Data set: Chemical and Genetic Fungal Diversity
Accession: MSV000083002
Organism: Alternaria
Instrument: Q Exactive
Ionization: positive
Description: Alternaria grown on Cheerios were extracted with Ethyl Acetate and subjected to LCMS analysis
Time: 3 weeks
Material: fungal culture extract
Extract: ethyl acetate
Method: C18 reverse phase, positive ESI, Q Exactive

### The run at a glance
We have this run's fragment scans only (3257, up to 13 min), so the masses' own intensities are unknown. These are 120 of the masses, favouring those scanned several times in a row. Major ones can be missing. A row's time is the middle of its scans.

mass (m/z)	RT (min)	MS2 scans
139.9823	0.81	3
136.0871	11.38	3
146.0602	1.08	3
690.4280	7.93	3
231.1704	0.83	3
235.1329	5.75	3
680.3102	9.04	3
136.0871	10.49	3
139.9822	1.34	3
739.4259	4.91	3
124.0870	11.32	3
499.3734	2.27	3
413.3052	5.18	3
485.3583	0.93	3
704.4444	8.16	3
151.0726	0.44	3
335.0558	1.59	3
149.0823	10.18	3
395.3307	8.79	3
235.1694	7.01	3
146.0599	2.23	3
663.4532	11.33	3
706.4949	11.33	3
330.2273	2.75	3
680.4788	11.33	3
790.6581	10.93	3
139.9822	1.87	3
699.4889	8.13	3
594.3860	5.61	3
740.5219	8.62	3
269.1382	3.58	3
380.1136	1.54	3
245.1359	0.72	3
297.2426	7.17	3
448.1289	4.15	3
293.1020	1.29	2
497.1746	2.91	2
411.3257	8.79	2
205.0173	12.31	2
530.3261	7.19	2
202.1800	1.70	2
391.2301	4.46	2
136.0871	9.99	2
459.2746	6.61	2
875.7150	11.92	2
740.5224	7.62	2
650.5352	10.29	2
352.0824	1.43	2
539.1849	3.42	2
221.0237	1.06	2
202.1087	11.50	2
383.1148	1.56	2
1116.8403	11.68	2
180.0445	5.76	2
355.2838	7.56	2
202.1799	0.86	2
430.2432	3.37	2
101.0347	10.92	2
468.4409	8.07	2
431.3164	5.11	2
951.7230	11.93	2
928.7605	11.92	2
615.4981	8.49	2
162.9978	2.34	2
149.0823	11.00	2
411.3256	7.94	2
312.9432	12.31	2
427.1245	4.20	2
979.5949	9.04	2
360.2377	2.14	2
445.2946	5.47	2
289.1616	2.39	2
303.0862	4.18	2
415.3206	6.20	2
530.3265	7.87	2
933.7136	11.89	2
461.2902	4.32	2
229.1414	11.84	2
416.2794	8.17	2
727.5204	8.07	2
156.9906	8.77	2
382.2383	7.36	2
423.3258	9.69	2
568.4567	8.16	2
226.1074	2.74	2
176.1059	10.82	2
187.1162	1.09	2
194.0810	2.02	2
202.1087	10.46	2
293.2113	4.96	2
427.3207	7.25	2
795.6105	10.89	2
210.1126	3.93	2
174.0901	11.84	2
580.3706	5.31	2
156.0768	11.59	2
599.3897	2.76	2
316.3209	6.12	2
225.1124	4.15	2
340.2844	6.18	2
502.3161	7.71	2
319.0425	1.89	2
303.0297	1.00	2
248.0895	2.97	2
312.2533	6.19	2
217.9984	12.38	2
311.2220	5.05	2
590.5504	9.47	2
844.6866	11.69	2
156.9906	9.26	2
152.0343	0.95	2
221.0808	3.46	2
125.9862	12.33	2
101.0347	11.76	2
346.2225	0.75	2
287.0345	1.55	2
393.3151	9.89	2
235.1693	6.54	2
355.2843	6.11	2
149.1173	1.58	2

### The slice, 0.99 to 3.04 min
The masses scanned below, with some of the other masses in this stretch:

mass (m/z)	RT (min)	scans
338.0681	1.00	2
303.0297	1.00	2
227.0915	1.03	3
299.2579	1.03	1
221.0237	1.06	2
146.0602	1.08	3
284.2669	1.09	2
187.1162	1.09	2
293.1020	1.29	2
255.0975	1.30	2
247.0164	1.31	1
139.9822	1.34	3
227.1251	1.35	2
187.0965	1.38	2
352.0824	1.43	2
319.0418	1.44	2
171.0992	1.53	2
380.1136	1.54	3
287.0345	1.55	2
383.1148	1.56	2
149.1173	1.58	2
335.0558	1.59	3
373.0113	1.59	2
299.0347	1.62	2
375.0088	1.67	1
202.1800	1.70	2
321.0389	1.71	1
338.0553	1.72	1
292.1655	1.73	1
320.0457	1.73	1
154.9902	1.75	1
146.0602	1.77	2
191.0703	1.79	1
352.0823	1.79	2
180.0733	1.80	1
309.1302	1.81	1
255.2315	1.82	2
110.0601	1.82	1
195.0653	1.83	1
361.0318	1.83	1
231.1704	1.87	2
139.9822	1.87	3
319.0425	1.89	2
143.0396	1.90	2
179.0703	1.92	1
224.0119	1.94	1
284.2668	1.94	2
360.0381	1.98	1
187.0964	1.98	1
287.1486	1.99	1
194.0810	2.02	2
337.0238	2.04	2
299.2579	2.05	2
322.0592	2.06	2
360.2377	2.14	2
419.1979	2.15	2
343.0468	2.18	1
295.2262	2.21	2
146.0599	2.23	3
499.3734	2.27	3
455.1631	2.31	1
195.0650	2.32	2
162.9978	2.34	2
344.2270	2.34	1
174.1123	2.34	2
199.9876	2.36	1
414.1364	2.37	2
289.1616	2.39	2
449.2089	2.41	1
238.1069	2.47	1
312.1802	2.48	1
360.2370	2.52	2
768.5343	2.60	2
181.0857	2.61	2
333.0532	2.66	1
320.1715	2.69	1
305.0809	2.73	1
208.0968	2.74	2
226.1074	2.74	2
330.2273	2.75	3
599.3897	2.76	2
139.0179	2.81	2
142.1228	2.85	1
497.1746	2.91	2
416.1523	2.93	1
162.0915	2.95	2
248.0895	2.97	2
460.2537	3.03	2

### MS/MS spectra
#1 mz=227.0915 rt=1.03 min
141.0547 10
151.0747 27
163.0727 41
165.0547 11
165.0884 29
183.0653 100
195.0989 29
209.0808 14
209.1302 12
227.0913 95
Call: C11H15O5+; most likely C11H14O5 as [M+H]+. No structure assigned. (p = 0.97).
Peak formulas, by exact mass:
  141.0547 C7H9O3+ loss of C4H6O2
  151.0747 C9H11O2+ loss of C2H4O3
  165.0547 C9H9O3+ loss of C2H6O2
  183.0653 C9H11O4+ loss of C2H4O
  209.0808 C11H13O4+ loss of H2O
  227.0913 C11H15O5+ precursor
Ranked candidates for C11H14O5 [M+H]+:
  0.31 pyrenocine B, COc1cc(=O)oc(C)c1C(=O)CC(C)O
  0.08 Isochlamydosporol, COc1cc(=O)oc2c1C(O)OC(C)C2C
  0.61 none of these

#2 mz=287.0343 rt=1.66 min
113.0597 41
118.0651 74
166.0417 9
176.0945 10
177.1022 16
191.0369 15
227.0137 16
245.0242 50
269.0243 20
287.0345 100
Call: C12H13Cl2N2O2+; most likely C12H12Cl2N2O2 as [M+H]+. No structure assigned. (p = 0.82).
Peak formulas, by exact mass:
  113.0597 C6H9O2+ loss of C6H4Cl2N2
  118.0651 C8H8N+ loss of C4H5Cl2NO2
  166.0417 C9H9ClN+ loss of C3H4ClNO2
  176.0945 C10H12N2O+•
  177.1022 C10H13N2O+ loss of C2Cl2O
  191.0369 C10H8ClN2+ loss of C2H5ClO2
  227.0137 C10H9Cl2N2+ loss of C2H4O2
  245.0242 C10H11Cl2N2O+ loss of C2H2O
  269.0243 C12H11Cl2N2O+ loss of H2O
  287.0345 C12H13Cl2N2O2+ precursor

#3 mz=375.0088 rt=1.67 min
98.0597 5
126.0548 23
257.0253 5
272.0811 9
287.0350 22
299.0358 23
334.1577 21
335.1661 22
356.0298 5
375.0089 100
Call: Small ions: 126.0548 C6H8NO2+, 98.0597 C5H8NO+.

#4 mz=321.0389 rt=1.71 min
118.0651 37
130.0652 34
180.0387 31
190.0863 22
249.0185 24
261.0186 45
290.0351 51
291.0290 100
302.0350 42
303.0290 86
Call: Neutral losses: H2O to 303.0290, CH2O to 291.0290, C2H4O2 to 261.0186. Small ions: 130.0652 C9H8N+, 118.0651 C8H8N+.

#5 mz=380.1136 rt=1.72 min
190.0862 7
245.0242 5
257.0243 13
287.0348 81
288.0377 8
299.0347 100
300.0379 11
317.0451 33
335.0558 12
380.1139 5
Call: Ranked ion formulas (unconfirmed): C21H18NO6+ 0.28. Neutral losses: C2H7N to 335.0558.

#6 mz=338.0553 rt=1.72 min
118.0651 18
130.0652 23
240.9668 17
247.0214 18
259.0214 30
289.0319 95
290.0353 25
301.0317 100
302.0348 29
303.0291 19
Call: Reads as inorganic or metal-containing ion. A better scan would help confirm this. (p = 0.71)

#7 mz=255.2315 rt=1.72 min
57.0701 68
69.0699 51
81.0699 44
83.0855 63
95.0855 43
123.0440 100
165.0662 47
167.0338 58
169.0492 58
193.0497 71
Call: Composition C16H31O2+; not identified further. (p = 1.00).
Peak formulas, by exact mass:
  57.0701 C4H9+ loss of C12H22O2
  69.0699 C5H9+ loss of C11H22O2
  81.0699 C6H9+ loss of C10H22O2
  83.0855 C6H11+ loss of C10H20O2
  95.0855 C7H11+ loss of C9H20O2

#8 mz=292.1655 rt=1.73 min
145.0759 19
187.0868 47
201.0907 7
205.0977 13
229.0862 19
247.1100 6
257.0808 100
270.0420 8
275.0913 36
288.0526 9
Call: Composition C15H22N3O3+; not identified further. A better scan would help confirm this. Some main peaks are unassigned, so the spectrum may be mixed.

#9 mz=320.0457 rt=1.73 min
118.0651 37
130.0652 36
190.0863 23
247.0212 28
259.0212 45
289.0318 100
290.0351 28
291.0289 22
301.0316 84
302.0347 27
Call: Tentative composition C13H12NaO8+. The selected precursor is its M+1 isotope peak. (p = 0.50)

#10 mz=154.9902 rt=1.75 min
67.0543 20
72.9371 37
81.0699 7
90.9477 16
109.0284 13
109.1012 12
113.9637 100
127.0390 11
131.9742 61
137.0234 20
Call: Reads as iron adduct ion (FeC4H7N2O+). (p = 0.93)

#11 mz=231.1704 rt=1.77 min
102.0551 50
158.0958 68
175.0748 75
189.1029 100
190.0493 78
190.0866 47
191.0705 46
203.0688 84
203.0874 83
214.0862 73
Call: Tentative composition C11H23N2O3+. A better scan would help confirm this.

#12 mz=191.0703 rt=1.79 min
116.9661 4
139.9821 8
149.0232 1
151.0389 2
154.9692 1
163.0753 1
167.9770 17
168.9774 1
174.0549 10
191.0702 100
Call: Tentative composition C11H11O3+. A better scan would help confirm this.

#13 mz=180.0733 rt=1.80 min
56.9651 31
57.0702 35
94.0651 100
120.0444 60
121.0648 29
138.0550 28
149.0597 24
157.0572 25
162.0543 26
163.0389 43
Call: Small ions: 57.0702 C4H9+.

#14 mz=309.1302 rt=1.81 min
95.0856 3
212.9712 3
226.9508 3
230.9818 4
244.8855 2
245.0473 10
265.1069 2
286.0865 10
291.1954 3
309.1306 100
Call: Tentative composition C14H22NaO6+. A better scan would help confirm this.

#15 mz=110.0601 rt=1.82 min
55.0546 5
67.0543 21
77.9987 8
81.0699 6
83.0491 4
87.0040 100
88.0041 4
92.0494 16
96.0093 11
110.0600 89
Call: C6H8NO+; most likely C6H7NO as [M+H]+. No structure assigned.

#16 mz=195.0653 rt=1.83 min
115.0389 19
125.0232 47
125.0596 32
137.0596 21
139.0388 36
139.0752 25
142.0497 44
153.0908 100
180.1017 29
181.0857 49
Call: C10H11O4+; most likely C10H10O4 as [M+H]+. No structure assigned. Some main peaks are unassigned, so the spectrum may be mixed.

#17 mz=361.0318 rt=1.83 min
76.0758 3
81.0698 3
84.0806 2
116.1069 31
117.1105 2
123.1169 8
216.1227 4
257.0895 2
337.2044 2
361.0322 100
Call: Small ions: 123.1169 C9H15+, 116.1069 C6H14NO+, 84.0806 C5H10N+, 81.0698 C6H9+, 76.0758 C3H10NO+.

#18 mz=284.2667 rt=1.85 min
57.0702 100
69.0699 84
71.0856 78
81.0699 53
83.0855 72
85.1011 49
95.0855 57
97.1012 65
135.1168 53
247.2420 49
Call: Tentative composition C18H35O2+. The selected precursor is its M+1 isotope peak. (p = 0.78)

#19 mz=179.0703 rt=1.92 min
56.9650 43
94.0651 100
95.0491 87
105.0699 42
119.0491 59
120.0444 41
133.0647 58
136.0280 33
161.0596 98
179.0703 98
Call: C10H11O3+; most likely C10H10O3 as [M+H]+. No structure assigned. (p = 0.86).
Peak formulas, by exact mass:
  95.0491 C6H7O+ loss of C4H4O2
  105.0699 C8H9+ loss of C2H2O3
  119.0491 C8H7O+ loss of C2H4O2
  133.0647 C9H9O+ loss of CH2O2
  161.0596 C10H9O2+ loss of H2O
  179.0703 C10H11O3+ precursor

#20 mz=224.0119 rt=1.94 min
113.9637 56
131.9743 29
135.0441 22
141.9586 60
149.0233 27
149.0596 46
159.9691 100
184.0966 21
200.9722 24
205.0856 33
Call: Reads as iron adduct ion (FeC7H10N3O2+). (p = 0.88)

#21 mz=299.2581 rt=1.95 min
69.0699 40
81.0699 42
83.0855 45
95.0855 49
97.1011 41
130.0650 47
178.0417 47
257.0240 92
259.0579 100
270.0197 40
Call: Composition C18H35O3+; not identified further. (p = 0.98).
Peak formulas, by exact mass:
  69.0699 C5H9+
  81.0699 C6H9+
  83.0855 C6H11+
  95.0855 C7H11+
  97.1011 C7H13+

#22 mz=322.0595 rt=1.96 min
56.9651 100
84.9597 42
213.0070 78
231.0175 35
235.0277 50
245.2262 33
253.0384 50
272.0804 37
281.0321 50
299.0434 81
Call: Reads as calcium adduct ion (CaC13H16NO6+). (p = 0.72)

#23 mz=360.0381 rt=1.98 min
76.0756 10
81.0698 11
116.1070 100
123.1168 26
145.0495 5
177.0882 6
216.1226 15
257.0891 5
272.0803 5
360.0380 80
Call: Ranked ion formulas (unconfirmed): C12H17ClNNaO6P+ 0.09. Small ions: 145.0495 C6H9O4+, 123.1168 C9H15+, 116.1070 C6H14NO+, 81.0698 C6H9+, 76.0756 C3H10NO+.

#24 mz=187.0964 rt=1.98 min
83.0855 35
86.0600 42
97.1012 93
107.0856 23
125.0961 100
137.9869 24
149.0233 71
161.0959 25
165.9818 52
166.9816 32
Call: Tentative composition C9H15O4+. (p = 0.63).
Peak formulas, by exact mass:
  83.0855 C6H11+ loss of C3H4O4
  97.1012 C7H13+ loss of C2H2O4
  107.0856 C8H11+ loss of CH4O4
  125.0961 C8H13O+ loss of CH2O3

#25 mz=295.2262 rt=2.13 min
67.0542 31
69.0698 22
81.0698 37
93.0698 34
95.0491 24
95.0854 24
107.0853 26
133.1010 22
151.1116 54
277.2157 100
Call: A weak lead: FA 18:3;O, C18H30O3, [M+H]+. (p = 0.56).
Peak formulas, by exact mass:
  67.0542 C5H7+
  69.0698 C5H9+
  81.0698 C6H9+
  93.0698 C7H9+
  95.0491 C6H7O+
  95.0854 C7H11+
  107.0853 C8H11+ loss of C10H20O3
  133.1010 C10H13+ loss of C8H18O3
  151.1116 C10H15O+ loss of C8H16O2
  277.2157 C18H29O2+ loss of H2O

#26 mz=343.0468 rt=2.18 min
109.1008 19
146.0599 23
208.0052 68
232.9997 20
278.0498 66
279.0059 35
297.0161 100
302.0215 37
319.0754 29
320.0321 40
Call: Small ions: 109.1008 C8H13+.

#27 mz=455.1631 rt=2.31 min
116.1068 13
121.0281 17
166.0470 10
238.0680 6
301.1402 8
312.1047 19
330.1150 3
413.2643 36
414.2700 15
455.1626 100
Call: Tentative composition C18H28N2NaO10+. This ion alone may not settle the call. (p = 0.83).
Peak formulas, by exact mass:
  116.1068 C6H14NO+
  121.0281 C7H5O2+
  166.0470 C6H9NNaO3+
  238.0680 C9H13NNaO5+
  312.1047 C12H19NNaO7+ loss of C6H9NO3
  330.1150 C12H21NNaO8+ loss of C6H7NO2
  455.1626 C18H28N2NaO10+ precursor

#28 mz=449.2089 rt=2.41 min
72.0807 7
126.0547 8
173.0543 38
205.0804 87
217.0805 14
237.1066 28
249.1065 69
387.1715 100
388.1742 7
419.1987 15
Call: Neutral losses: CH2O to 419.1987. Small ions: 126.0547 C6H8NO2+, 72.0807 C4H10N+.

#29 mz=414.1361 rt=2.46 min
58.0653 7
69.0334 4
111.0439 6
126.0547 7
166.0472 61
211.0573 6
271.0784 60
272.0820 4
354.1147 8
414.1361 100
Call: C16H25NNaO10+; most likely C16H25NO10 as [M+Na]+. No structure assigned. (p = 0.88).
Peak formulas, by exact mass:
  58.0653 C3H8N+
  69.0334 C4H5O+
  111.0439 C6H7O2+
  126.0547 C6H8NO2+
  166.0472 C6H9NNaO3+
  211.0573 C8H12NaO5+
  271.0784 C10H16NaO7+ loss of C6H9NO3
  414.1361 C16H25NNaO10+ precursor

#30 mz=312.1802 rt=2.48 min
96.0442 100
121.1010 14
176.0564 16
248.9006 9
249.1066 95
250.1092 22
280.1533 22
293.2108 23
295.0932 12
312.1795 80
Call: Neutral losses: CH4O to 280.1533. Small ions: 121.1010 C9H13+, 96.0442 C5H6NO+.

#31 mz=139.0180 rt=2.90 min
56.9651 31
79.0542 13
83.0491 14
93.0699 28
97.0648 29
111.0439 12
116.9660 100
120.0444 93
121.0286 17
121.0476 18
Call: Not annotated.

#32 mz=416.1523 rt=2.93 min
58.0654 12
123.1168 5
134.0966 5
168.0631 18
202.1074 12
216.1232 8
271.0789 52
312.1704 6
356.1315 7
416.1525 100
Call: Tentative composition C16H27NNaO10+. (p = 0.63).
Peak formulas, by exact mass:
  58.0654 C3H8N+
  123.1168 C9H15+
  134.0966 C9H12N+
  168.0631 C6H11NNaO3+
  202.1074 C9H16NO4+
  216.1232 C10H18NO4+
  271.0789 C10H16NaO7+ loss of C6H11NO3
  356.1315 C14H23NNaO8+ loss of C2H4O2
  416.1525 C16H27NNaO10+ precursor

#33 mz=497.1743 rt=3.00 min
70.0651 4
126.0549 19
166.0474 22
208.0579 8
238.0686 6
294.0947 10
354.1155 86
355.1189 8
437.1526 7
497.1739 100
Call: C20H30N2NaO11+; most likely C20H30N2O11 as [M+Na]+. No structure assigned. (p = 0.82).
Peak formulas, by exact mass:
  70.0651 C4H8N+
  126.0549 C6H8NO2+
  166.0474 C6H9NNaO3+
  208.0579 C8H11NNaO4+
  238.0686 C9H13NNaO5+
  294.0947 C12H17NNaO6+
  354.1155 C14H21NNaO8+ loss of C6H9NO3
  437.1526 C18H26N2NaO9+ loss of C2H4O2
  497.1739 C20H30N2NaO11+ precursor

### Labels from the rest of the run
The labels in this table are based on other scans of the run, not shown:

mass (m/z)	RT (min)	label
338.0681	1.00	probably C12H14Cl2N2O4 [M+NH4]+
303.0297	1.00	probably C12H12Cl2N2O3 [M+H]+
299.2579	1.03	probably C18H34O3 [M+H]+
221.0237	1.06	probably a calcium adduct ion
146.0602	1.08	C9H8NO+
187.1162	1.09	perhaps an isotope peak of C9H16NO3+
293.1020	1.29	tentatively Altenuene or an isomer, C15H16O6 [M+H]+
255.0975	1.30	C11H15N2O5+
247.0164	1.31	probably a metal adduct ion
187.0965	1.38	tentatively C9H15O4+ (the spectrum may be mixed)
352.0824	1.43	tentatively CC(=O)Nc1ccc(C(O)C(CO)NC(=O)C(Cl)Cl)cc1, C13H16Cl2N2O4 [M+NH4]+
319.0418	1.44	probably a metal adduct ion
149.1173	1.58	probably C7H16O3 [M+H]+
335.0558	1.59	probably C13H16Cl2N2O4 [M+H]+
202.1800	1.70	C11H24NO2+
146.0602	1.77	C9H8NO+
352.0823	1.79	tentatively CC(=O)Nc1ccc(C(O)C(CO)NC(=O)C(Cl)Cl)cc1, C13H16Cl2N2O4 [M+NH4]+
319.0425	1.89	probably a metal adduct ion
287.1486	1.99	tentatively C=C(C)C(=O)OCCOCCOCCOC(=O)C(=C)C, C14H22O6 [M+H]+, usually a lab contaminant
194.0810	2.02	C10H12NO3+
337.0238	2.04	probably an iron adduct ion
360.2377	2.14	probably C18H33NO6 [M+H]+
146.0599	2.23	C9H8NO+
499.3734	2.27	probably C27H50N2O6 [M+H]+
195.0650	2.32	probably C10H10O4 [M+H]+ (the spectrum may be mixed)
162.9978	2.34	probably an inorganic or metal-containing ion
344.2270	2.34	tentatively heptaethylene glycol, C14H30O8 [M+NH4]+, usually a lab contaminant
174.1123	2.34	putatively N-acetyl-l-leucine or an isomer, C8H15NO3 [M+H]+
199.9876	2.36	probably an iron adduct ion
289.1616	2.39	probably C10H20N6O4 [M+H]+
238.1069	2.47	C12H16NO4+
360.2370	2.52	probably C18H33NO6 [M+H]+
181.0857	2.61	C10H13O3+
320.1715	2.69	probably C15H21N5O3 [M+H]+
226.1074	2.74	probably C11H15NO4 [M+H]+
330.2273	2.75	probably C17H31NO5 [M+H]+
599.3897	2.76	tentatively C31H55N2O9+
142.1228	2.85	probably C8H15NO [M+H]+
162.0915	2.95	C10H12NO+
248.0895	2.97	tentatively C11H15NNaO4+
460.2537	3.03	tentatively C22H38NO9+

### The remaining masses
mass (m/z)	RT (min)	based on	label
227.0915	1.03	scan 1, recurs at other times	probably C11H14O5 [M+H]+ (perhaps background, or a peak's tail)
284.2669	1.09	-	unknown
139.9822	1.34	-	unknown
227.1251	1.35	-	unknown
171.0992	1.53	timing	probably [M+Na]+ of the molecule that gives 149.1173 (C7H16O3)
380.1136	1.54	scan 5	unknown
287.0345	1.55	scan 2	probably C12H12Cl2N2O2 [M+H]+
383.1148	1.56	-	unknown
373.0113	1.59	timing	probably [M+K]+ of the molecule that gives 335.0558 (C13H16Cl2N2O4)
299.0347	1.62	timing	probably [M+H-2H2O]+ of the molecule that gives 335.0558 (C13H16Cl2N2O4)
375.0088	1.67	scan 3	unknown
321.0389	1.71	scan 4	unknown
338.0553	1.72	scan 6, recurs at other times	probably an inorganic or metal-containing ion (perhaps background, or a peak's tail)
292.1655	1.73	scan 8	probably C15H22N3O3+ (the spectrum may be mixed)
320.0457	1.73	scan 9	perhaps an isotope peak of C13H12NaO8+
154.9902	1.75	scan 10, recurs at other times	probably an iron adduct ion (perhaps background, or a peak's tail)
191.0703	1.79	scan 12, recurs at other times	tentatively C11H11O3+ (perhaps background, or a peak's tail)
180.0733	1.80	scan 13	unknown
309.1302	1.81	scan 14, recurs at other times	tentatively C14H22NaO6+ (perhaps background, or a peak's tail)
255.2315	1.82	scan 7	C16H31O2+
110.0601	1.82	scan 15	probably C6H7NO [M+H]+
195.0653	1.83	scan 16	probably C10H10O4 [M+H]+ (the spectrum may be mixed)
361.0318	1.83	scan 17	unknown
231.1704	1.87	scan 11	tentatively C11H23N2O3+
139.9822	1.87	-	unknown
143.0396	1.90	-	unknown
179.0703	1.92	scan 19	probably C10H10O3 [M+H]+
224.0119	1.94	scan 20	probably an iron adduct ion
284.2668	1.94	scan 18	perhaps an isotope peak of C18H35O2+
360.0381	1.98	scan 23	unknown
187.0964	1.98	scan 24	tentatively C9H15O4+
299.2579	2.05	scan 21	C18H35O3+
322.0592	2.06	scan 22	probably a calcium adduct ion
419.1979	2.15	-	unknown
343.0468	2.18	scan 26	unknown
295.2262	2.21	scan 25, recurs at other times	tentatively FA 18:3;O, C18H30O3 [M+H]+ (perhaps background, or a peak's tail)
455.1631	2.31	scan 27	tentatively C18H28N2NaO10+
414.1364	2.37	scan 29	probably C16H25NO10 [M+Na]+
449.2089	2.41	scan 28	unknown
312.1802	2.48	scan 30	unknown
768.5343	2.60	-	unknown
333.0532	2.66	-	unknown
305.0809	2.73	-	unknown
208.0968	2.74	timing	probably [M+H-H2O]+ of the molecule that gives 226.1074 (C11H15NO4)
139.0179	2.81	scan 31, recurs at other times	unknown (perhaps background, or a peak's tail)
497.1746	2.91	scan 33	probably C20H30N2O11 [M+Na]+
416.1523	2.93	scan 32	tentatively C16H27NNaO10+

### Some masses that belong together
- At 1.58 min, 2 masses probably come from one molecule, C7H16O3: 149.1173 [M+H]+ and 171.0992 [M+Na]+.
- At 1.59 min, 3 masses probably come from one molecule, C13H16Cl2N2O4: 335.0558 [M+H]+, 373.0113 [M+K]+ and 299.0347 [M+H-2H2O]+.
- At 2.74 min, 2 masses probably come from one molecule, C11H15NO4: 226.1074 [M+H]+ and 208.0968 [M+H-H2O]+.